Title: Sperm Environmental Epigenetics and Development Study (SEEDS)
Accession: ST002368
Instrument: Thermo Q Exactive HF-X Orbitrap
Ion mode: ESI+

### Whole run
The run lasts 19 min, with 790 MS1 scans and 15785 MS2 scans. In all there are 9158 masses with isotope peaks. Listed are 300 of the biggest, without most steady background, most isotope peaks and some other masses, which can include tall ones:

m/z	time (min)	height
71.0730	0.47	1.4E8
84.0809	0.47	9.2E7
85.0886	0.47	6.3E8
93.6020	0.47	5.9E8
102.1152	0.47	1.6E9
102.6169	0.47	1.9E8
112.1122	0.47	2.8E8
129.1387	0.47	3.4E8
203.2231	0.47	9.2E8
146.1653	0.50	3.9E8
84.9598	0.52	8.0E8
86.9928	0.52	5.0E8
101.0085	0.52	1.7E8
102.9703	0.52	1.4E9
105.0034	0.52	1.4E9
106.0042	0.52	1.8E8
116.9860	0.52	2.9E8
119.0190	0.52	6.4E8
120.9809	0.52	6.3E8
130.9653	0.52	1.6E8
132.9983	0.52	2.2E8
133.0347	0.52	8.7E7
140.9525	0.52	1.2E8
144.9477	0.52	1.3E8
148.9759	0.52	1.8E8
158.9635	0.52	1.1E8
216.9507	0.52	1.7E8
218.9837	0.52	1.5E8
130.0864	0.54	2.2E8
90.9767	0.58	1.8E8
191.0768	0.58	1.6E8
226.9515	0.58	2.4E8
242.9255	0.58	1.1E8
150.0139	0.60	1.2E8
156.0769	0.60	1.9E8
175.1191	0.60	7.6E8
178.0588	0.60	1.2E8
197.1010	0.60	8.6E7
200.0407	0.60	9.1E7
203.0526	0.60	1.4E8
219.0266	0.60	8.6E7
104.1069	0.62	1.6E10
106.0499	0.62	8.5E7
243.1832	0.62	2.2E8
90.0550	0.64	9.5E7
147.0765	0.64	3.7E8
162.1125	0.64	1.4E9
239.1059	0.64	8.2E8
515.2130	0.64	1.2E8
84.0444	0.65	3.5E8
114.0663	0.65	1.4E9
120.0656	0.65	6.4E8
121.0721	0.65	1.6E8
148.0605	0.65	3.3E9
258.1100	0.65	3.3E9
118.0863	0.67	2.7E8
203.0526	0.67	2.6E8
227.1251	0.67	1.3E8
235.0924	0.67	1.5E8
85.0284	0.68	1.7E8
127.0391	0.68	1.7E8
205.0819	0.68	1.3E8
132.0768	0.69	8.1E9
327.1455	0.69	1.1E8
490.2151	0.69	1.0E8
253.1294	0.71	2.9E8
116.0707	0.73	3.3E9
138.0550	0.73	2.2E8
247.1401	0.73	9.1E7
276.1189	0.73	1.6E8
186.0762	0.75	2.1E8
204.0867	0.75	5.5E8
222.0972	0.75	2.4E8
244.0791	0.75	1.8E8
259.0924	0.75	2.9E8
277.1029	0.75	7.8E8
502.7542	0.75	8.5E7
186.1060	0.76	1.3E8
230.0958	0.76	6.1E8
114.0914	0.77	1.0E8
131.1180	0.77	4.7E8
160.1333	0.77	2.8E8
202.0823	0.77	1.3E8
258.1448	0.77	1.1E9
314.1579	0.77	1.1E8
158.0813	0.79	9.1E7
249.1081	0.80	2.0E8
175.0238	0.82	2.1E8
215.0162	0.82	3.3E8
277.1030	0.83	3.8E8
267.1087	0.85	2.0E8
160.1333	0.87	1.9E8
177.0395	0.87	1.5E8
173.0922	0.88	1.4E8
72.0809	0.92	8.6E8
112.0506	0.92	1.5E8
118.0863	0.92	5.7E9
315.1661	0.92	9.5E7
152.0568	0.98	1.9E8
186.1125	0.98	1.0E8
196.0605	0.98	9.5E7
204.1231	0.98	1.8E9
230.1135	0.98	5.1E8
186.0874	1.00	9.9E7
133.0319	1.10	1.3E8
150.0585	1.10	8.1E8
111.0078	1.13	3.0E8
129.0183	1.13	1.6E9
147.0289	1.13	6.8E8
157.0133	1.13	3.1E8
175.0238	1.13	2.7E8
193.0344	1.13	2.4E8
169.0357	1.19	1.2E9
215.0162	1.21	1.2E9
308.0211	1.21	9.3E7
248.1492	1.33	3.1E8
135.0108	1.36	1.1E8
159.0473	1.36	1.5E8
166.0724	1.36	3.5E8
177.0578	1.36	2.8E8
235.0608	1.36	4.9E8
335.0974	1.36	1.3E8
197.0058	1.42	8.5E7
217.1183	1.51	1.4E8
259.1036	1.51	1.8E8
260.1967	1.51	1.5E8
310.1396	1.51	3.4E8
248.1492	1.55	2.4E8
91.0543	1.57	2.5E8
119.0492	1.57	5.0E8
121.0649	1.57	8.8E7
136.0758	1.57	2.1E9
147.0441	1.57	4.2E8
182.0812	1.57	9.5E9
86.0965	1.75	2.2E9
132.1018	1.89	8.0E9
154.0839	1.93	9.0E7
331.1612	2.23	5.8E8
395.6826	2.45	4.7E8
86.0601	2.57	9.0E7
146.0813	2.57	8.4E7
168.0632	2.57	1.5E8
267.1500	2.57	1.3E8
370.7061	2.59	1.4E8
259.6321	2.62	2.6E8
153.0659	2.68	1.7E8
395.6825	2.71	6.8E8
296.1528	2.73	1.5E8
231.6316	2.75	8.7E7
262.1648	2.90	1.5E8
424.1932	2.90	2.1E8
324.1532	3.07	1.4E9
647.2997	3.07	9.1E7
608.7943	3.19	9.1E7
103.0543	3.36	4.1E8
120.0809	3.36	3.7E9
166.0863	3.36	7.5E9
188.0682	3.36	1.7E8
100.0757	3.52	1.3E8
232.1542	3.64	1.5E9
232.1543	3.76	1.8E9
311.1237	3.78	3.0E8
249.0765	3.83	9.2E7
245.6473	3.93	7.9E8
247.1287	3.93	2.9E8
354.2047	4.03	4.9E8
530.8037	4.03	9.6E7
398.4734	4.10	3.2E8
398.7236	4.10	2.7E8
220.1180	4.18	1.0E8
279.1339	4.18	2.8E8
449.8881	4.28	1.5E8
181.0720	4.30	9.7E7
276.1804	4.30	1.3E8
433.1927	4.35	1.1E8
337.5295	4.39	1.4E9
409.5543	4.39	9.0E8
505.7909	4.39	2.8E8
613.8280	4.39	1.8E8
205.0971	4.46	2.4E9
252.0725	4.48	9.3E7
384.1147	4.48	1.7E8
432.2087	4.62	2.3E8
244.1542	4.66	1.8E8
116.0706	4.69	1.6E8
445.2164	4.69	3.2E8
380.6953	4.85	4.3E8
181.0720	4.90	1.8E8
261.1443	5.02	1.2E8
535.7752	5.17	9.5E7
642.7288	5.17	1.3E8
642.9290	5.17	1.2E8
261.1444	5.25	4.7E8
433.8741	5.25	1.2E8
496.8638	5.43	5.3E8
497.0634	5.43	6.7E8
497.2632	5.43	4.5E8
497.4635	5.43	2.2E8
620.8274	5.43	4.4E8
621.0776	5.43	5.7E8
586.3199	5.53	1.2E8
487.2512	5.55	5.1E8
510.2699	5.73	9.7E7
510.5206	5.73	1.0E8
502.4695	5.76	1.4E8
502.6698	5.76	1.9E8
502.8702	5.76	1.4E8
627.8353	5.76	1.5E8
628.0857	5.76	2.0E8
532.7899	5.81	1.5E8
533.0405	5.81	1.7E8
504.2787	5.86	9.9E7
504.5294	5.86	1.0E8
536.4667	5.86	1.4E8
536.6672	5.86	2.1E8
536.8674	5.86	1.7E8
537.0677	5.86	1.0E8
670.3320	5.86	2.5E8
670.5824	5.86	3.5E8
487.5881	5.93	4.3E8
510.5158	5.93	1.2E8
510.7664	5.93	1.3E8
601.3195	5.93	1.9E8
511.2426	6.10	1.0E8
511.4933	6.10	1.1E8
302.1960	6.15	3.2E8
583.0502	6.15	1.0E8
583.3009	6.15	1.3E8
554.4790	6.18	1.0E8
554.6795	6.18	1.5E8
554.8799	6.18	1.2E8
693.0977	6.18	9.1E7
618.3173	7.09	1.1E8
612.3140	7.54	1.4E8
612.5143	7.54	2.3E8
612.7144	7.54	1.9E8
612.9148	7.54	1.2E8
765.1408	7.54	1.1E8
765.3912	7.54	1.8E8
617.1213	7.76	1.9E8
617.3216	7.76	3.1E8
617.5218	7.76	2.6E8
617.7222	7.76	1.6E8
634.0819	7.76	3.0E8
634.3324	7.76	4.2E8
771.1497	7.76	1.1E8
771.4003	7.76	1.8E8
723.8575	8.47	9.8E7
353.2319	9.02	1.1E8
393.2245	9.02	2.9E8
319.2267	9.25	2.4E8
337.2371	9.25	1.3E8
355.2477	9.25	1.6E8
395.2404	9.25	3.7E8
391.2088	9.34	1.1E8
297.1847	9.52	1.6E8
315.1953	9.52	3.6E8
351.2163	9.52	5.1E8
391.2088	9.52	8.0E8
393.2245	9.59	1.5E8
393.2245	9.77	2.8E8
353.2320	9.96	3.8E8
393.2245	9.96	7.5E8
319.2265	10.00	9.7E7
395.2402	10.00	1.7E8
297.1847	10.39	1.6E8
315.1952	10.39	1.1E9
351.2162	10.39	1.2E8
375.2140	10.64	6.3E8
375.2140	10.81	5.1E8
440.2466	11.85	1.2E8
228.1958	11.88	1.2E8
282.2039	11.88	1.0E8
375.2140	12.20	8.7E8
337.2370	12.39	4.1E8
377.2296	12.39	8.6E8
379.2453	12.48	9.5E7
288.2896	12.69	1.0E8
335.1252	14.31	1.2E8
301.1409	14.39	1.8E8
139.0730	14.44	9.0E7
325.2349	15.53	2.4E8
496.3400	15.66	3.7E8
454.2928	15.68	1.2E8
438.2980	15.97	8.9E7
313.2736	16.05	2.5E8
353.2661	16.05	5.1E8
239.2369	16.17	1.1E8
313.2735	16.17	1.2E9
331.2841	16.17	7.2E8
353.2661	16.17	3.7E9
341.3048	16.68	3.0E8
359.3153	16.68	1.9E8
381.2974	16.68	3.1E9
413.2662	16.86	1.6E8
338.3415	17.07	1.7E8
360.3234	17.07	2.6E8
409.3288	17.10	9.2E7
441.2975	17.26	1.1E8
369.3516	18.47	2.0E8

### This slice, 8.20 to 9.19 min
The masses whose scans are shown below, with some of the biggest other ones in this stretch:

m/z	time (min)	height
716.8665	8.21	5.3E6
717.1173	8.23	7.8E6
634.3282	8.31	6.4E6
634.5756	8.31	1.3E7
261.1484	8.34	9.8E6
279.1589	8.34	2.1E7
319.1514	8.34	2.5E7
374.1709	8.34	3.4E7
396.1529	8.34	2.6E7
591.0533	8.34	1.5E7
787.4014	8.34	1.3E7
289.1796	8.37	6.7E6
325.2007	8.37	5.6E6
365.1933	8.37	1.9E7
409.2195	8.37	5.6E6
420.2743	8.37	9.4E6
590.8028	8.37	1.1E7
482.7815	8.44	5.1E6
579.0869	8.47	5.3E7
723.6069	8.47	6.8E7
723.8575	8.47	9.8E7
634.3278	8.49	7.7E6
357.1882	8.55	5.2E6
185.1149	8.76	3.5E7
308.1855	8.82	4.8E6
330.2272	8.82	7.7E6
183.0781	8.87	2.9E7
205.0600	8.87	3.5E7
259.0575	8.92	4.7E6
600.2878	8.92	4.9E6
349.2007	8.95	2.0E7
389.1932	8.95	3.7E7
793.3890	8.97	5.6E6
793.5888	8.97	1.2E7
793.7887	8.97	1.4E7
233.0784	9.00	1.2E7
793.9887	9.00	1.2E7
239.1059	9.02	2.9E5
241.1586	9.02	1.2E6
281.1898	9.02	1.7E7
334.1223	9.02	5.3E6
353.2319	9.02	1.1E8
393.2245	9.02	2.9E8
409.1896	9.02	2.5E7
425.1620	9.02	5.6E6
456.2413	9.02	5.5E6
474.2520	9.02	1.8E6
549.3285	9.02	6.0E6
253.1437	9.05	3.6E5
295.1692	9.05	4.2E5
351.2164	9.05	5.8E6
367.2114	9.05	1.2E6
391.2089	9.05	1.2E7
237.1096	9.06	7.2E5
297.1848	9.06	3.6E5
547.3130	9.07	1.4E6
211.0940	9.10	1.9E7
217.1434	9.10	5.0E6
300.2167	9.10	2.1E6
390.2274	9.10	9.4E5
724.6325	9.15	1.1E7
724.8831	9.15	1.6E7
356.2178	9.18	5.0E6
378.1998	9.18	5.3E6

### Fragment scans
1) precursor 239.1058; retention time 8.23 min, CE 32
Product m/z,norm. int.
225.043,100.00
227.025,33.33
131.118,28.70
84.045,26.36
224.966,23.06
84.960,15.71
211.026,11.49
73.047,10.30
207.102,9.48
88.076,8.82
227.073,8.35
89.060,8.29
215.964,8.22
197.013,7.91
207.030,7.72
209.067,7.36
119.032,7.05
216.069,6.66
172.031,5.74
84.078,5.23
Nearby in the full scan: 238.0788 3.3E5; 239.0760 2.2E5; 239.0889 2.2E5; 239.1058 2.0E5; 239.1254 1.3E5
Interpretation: By mass alone: 89.060 C4H9O2+, 88.076 C4H10NO+. The spectrum may be mixed.

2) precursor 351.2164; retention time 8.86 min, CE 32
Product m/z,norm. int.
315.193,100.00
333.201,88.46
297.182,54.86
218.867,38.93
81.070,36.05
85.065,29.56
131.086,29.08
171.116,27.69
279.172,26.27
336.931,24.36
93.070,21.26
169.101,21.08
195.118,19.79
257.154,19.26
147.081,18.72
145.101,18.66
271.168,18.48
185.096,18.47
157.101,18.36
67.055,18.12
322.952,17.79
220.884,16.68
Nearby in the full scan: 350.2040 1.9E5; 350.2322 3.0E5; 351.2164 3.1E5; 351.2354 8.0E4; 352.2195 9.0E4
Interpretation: Ion C20H31O5+, likely [M+H]+ of C20H30O5; structure open.

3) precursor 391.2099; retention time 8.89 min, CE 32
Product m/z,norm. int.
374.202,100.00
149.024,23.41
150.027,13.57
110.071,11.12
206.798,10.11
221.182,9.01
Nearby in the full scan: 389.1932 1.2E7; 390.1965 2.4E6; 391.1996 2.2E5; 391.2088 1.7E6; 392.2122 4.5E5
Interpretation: Ion formula C20H32NaO6+; adduct and structure open. This scan alone may not settle the call. Some main peaks are unassigned, so the spectrum may be mixed.

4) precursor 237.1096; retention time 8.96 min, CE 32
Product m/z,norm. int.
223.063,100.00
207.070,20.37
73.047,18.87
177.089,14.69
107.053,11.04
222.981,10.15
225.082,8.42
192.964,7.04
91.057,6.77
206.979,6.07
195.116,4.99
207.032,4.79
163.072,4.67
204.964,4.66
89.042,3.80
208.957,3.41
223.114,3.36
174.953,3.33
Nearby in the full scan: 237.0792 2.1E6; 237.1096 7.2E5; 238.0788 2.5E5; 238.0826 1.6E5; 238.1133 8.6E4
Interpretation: Likely siloxane background ion. Estimated probability 0.95. The spectrum may be mixed.

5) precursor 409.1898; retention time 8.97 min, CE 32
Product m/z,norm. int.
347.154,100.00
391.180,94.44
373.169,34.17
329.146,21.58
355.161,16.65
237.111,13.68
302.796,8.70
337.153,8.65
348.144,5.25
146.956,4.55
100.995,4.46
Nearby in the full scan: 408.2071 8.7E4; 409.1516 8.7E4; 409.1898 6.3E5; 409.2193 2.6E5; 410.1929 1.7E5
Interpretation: Likely metal adduct ion. Estimated probability 0.63.

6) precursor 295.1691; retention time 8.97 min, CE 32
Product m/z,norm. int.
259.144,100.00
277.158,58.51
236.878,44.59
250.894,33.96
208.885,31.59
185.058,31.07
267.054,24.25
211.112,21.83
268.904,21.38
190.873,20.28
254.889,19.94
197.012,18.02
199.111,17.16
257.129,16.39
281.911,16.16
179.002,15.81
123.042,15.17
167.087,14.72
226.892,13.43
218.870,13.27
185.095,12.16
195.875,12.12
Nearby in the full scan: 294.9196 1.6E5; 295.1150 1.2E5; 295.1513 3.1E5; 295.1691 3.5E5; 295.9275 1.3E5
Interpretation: Neutral losses: H2O to 277.158. The spectrum may be mixed.

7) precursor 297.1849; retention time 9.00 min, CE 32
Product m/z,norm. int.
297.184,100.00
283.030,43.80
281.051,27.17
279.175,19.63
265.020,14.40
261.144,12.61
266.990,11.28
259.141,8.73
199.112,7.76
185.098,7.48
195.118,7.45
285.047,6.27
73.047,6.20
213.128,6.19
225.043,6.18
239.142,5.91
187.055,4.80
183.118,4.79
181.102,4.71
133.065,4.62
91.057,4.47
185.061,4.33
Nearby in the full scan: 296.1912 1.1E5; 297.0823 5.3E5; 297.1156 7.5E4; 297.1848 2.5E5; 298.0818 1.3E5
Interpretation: Ion formula probably C20H25O2+. The spectrum may be mixed.

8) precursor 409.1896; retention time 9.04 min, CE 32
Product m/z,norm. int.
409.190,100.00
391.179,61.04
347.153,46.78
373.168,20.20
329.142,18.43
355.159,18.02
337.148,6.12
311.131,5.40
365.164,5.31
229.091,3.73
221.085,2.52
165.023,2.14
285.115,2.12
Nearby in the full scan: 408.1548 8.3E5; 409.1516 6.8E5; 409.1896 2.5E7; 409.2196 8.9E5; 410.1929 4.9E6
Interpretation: Likely metal adduct ion. Estimated probability 0.63.

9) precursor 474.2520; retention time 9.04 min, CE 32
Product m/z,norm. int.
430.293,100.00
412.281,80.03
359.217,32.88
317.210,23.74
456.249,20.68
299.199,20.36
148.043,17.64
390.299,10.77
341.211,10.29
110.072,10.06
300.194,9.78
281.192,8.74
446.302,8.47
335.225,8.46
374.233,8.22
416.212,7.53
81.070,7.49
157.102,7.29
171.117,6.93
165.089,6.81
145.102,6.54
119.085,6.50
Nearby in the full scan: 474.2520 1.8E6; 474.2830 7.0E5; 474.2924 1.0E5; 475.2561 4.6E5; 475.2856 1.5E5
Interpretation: Ion formula C23H40NO7S+; adduct and structure open. This scan alone may not settle the call.

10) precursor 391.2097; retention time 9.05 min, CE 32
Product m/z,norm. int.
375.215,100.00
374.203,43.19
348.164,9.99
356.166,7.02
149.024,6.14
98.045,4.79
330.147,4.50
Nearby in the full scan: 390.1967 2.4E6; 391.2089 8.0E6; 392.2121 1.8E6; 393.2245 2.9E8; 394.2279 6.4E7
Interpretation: Ion formula probably C20H32NaO6+. This scan alone may not settle the call.

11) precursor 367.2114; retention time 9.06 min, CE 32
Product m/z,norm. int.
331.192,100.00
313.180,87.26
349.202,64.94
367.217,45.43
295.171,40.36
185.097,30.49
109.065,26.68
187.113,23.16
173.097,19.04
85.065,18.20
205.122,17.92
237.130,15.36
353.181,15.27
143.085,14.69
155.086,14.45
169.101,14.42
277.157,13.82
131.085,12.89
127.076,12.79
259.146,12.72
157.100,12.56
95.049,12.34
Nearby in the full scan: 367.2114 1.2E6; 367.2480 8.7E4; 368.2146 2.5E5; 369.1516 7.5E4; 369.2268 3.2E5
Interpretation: Ion formula C20H31O6+; adduct and structure open. Estimated probability 0.97.
Peak formulas, by exact mass: 349.202 = C20H29O5+ (H2O lost) | 331.192 = C20H27O4+ (2 H2O lost) | 313.180 = C20H25O3+ (3 H2O lost) | 205.122 = C13H17O2+ | 185.097 = C13H13O+ | 173.097 = C12H13O+ | 169.101 = C13H13+ | 157.100 = C12H13+ | 155.086 = C12H11+ | 143.085 = C11H11+ | 131.085 = C10H11+ | 127.076 = C7H11O2+ | 109.065 = C7H9O+ | 95.049 = C6H7O+ | 85.065 = C5H9O+

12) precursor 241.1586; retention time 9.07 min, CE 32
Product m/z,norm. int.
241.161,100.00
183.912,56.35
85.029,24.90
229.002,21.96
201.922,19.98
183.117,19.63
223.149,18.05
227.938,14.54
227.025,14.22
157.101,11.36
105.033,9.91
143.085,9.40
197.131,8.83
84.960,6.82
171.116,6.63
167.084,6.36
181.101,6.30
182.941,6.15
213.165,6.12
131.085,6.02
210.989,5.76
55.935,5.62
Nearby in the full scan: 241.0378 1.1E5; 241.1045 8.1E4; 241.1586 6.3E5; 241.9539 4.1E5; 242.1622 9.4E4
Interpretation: Neutral losses: H2O to 223.149, CO to 213.165. By mass alone: 157.101 C12H13+.

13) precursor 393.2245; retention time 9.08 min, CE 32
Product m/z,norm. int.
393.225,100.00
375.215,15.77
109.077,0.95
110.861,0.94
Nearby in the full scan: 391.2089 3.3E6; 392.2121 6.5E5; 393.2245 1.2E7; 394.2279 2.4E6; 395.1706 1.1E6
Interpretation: Ion formula probably C20H34NaO6+. Estimated probability 0.89.
Candidates for C20H34O6 [M+Na]+, with the chance of each: Kalmanol, CC1(O)CC2(O)CC(O)C3(O)C(CC(O)C3(C)C)C(C)(O)C3CCC1C32 (0.14) | 6-keto-PGF1a, CCCCCC(O)C=CC1C(O)CC(O)C1CC(=O)CCCCC(=O)O (0.07) | grayanotoxin III, CC1(O)CC23CC(O)C4(O)C(CC(O)C4(C)C)C(C)(O)C2CCC1C3O (0.06) | none of these (0.73)
Peak formulas, by exact mass: 393.225 = C20H34NaO6+ precursor | 375.215 = C20H32NaO5+ (H2O lost)

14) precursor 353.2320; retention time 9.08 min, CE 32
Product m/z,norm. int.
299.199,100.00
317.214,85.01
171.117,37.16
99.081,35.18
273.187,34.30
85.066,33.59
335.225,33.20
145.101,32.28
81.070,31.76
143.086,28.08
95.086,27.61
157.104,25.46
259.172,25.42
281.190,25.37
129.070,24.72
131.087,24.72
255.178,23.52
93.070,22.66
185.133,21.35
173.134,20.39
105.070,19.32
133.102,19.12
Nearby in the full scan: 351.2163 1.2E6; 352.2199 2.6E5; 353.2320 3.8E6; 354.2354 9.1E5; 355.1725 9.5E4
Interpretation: Ion formula C20H33O5+; adduct and structure open. Estimated probability 1.00.
Peak formulas, by exact mass: 281.190 = C20H25O+ | 185.133 = C14H17+ | 173.134 = C13H17+ | 171.117 = C13H15+ | 145.101 = C11H13+ | 143.086 = C11H11+ | 133.102 = C10H13+ | 129.070 = C10H9+ | 105.070 = C8H9+ | 99.081 = C6H11O+ | 95.086 = C7H11+ | 93.070 = C7H9+ | 85.066 = C5H9O+ | 81.070 = C6H9+

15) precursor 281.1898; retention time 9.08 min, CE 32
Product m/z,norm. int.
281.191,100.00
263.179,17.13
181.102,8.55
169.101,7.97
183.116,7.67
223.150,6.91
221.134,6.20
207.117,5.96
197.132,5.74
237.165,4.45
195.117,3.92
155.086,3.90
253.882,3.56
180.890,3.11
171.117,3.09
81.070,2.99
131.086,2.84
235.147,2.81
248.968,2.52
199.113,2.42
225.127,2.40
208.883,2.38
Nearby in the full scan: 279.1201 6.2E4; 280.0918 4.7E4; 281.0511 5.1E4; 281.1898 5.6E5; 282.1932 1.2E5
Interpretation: Ion formula C20H25O+; adduct and structure open. Estimated probability 0.99.
Peak formulas, by exact mass: 281.191 = C20H25O+ precursor | 263.179 = C20H23+ (H2O lost) | 237.165 = C18H21+ (C2H4O lost) | 225.127 = C16H17O+ (C4H8 lost) | 221.134 = C17H17+ (C3H8O lost) | 207.117 = C16H15+ (C4H10O lost) | 199.113 = C14H15O+ (C6H10 lost) | 197.132 = C15H17+ (C5H8O lost) | 195.117 = C15H15+ (C5H10O lost) | 183.116 = C14H15+ (C6H10O lost) | 181.102 = C14H13+ | 171.117 = C13H15+ | 169.101 = C13H13+ | 155.086 = C12H11+ | 131.086 = C10H11+ | 81.070 = C6H9+

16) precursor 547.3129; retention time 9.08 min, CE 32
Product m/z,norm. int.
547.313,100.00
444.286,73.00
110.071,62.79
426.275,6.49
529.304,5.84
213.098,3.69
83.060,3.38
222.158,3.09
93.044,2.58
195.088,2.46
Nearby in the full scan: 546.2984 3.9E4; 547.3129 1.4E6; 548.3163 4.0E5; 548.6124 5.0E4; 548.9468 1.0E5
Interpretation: Ion formula C28H43N4O7+; adduct and structure open. This scan alone may not settle the call. Estimated probability 0.94.
Peak formulas, by exact mass: 547.313 = C28H43N4O7+ precursor | 529.304 = C28H41N4O6+ (H2O lost) | 444.286 = C25H38N3O4+ | 426.275 = C25H36N3O3+ | 110.071 = C5H8N3+ | 83.060 = C4H7N2+

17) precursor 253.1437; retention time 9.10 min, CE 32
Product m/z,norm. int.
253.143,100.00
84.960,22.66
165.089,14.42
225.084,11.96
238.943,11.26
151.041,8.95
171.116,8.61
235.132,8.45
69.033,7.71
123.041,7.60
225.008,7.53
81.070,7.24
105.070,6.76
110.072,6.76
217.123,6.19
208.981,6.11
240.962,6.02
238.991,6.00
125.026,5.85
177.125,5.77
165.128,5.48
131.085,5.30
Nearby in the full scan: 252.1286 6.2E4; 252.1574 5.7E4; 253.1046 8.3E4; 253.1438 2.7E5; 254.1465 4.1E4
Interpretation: Ion formula probably C14H21O4+. This spectrum alone may not be enough to confirm it.

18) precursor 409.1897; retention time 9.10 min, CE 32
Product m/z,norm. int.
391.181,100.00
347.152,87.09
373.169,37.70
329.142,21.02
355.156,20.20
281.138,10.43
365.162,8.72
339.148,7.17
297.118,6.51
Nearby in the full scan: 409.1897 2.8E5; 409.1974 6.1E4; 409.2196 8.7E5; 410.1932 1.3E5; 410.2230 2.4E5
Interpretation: Likely metal adduct ion. Estimated probability 0.63. The spectrum may be mixed.

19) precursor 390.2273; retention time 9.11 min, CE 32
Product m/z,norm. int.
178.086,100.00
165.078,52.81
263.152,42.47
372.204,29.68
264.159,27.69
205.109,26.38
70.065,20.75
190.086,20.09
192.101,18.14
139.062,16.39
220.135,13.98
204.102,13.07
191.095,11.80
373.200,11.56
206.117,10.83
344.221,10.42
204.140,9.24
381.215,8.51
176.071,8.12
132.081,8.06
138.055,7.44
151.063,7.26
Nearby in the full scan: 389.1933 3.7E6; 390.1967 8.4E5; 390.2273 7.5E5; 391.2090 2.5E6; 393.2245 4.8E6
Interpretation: By mass alone: 138.055 C7H8NO2+, 132.081 C9H10N+, 70.065 C4H8N+. The spectrum may be mixed.

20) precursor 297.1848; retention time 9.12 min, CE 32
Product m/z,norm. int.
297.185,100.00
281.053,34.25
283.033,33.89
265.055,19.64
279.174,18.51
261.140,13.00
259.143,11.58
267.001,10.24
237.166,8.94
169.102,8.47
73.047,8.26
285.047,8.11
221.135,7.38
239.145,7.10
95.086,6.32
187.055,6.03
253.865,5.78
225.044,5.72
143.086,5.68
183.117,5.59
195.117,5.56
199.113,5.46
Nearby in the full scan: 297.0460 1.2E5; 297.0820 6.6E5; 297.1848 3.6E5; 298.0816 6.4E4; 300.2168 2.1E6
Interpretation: Ion formula probably C20H25O2+. The spectrum may be mixed.

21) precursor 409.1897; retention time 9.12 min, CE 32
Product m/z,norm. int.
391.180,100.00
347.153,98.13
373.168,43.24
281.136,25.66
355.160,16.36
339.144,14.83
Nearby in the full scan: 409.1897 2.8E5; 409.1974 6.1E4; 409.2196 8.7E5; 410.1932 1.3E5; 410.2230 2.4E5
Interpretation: Likely metal adduct ion. Estimated probability 0.63. The spectrum may be mixed.

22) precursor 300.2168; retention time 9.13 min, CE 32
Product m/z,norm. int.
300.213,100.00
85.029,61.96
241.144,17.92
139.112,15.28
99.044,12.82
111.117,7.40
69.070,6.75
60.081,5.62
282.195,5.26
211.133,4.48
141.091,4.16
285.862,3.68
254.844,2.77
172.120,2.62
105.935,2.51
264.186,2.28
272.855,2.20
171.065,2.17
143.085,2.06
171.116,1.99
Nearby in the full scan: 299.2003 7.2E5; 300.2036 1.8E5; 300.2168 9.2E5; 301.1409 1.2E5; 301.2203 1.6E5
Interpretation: Level 3: CAR 9:1 | C16H29NO4 | [M+H]+.
Peak formulas, by exact mass: 241.144 = C13H21O4+ (C3H9N lost) | 211.133 = C12H19O3+ (C4H11NO lost) | 141.091 = C8H13O2+ | 139.112 = C9H15O+ | 111.117 = C8H15+ | 99.044 = C5H7O2+ | 85.029 = C4H5O2+ | 69.070 = C5H9+ | 60.081 = C3H10N+

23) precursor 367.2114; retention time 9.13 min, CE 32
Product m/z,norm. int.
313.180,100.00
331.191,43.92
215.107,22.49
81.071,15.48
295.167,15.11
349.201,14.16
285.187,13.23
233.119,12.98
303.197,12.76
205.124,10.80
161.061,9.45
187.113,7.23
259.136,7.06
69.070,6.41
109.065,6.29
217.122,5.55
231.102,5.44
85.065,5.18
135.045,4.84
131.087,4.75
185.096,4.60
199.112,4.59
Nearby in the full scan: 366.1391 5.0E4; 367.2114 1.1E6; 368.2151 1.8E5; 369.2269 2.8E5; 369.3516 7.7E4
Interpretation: Ion C20H31O6+, likely [M+H]+ of C20H30O6; structure open. Estimated probability 0.73.
Peak formulas, by exact mass: 349.201 = C20H29O5+ (H2O lost) | 331.191 = C20H27O4+ (2 H2O lost) | 313.180 = C20H25O3+ (3 H2O lost) | 303.197 = C19H27O3+ (CH2O2 + H2O lost) | 217.122 = C14H17O2+ | 199.112 = C14H15O+ | 185.096 = C13H13O+ | 161.061 = C10H9O2+ | 135.045 = C8H7O2+ | 109.065 = C7H9O+ | 85.065 = C5H9O+ | 81.071 = C6H9+ | 69.070 = C5H9+

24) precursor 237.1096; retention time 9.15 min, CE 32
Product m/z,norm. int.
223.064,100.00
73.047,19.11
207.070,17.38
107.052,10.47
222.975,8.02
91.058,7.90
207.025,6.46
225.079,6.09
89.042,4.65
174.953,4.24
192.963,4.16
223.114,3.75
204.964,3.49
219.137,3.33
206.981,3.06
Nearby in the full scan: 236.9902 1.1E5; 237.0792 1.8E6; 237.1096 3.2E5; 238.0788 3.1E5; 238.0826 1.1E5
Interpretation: Likely siloxane background ion. Estimated probability 0.95. The spectrum may be mixed.

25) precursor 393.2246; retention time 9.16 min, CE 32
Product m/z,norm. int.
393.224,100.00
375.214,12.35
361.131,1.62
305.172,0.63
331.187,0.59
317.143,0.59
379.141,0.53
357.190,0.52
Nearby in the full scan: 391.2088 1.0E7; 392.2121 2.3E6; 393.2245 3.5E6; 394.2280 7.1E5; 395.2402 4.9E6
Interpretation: Ion formula C20H34NaO6+; adduct and structure open. Estimated probability 0.97.
Candidates for C20H34O6 [M+Na]+, with the chance of each: 6-keto-PGF1a, CCCCCC(O)C=CC1C(O)CC(O)C1CC(=O)CCCCC(=O)O (0.35) | grayanotoxin III, CC1(O)CC23CC(O)C4(O)C(CC(O)C4(C)C)C(C)(O)C2CCC1C3O (0.04) | Kalmanol, CC1(O)CC2(O)CC(O)C3(O)C(CC(O)C3(C)C)C(C)(O)C3CCC1C32 (0.04) | none of these (0.57)
Peak formulas, by exact mass: 393.224 = C20H34NaO6+ precursor | 375.214 = C20H32NaO5+ (H2O lost) | 305.172 = C16H26NaO4+ (C4H8O2 lost)

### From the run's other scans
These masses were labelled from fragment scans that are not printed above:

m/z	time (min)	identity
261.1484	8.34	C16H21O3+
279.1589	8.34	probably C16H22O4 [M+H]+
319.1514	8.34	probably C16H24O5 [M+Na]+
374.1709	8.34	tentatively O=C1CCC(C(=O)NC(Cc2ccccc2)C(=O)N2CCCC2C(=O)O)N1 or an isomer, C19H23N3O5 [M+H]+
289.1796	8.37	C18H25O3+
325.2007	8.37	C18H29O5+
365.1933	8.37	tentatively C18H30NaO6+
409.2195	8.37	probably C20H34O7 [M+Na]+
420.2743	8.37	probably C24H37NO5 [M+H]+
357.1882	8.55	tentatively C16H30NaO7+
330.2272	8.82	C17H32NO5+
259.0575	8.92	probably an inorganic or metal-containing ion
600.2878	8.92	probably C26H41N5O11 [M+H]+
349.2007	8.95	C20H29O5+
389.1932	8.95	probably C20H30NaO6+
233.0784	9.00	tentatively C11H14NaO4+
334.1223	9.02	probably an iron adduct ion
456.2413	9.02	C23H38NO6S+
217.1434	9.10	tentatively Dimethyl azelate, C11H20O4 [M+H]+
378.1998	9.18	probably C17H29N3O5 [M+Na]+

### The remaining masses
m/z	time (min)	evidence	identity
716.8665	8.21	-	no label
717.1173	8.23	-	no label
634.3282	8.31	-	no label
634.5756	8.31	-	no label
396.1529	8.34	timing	probably [M+Na]+ of the molecule that gives 374.1709 (C19H23N3O5)
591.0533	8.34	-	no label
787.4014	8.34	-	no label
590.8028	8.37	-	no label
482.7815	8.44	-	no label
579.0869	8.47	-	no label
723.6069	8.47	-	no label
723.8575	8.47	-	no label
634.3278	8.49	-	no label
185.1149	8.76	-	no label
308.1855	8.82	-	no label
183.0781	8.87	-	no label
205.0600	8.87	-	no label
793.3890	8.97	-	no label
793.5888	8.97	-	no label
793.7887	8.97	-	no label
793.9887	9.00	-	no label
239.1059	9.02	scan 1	no label
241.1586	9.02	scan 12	no label
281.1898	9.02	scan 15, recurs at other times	C20H25O+ (perhaps background, or a peak's tail)
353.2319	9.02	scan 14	C20H33O5+
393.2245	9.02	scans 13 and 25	tentatively C20H34NaO6+
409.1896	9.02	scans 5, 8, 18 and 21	probably a metal adduct ion
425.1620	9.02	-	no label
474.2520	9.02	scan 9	probably C23H40NO7S+
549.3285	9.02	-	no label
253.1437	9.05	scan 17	tentatively C14H21O4+
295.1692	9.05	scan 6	no label
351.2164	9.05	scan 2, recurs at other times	probably C20H30O5 [M+H]+ (perhaps background, or a peak's tail)
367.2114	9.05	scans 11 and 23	probably C20H30O6 [M+H]+
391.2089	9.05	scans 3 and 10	probably C20H32NaO6+ (the spectrum may be mixed)
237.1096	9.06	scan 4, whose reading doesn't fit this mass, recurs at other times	no label (perhaps background, or a peak's tail)
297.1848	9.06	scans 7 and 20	tentatively C20H25O2+ (the spectrum may be mixed)
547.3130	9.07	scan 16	probably C28H43N4O7+
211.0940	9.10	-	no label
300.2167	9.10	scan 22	CAR 9:1, C16H29NO4 [M+H]+
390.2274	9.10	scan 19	no label
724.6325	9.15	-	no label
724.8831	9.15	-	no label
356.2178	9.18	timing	probably [M+H]+ of the molecule that gives 378.1998 (C17H29N3O5)

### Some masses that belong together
- At 8.34 min, 2 masses probably come from one molecule, tentatively O=C1CCC(C(=O)NC(Cc2ccccc2)C(=O)N2CCCC2C(=O)O)N1 or an isomer (C19H23N3O5): 374.1709 [M+H]+ and 396.1529 [M+Na]+.
- At 9.18 min, 2 masses probably come from one molecule, C17H29N3O5: 378.1998 [M+Na]+ and 356.2178 [M+H]+.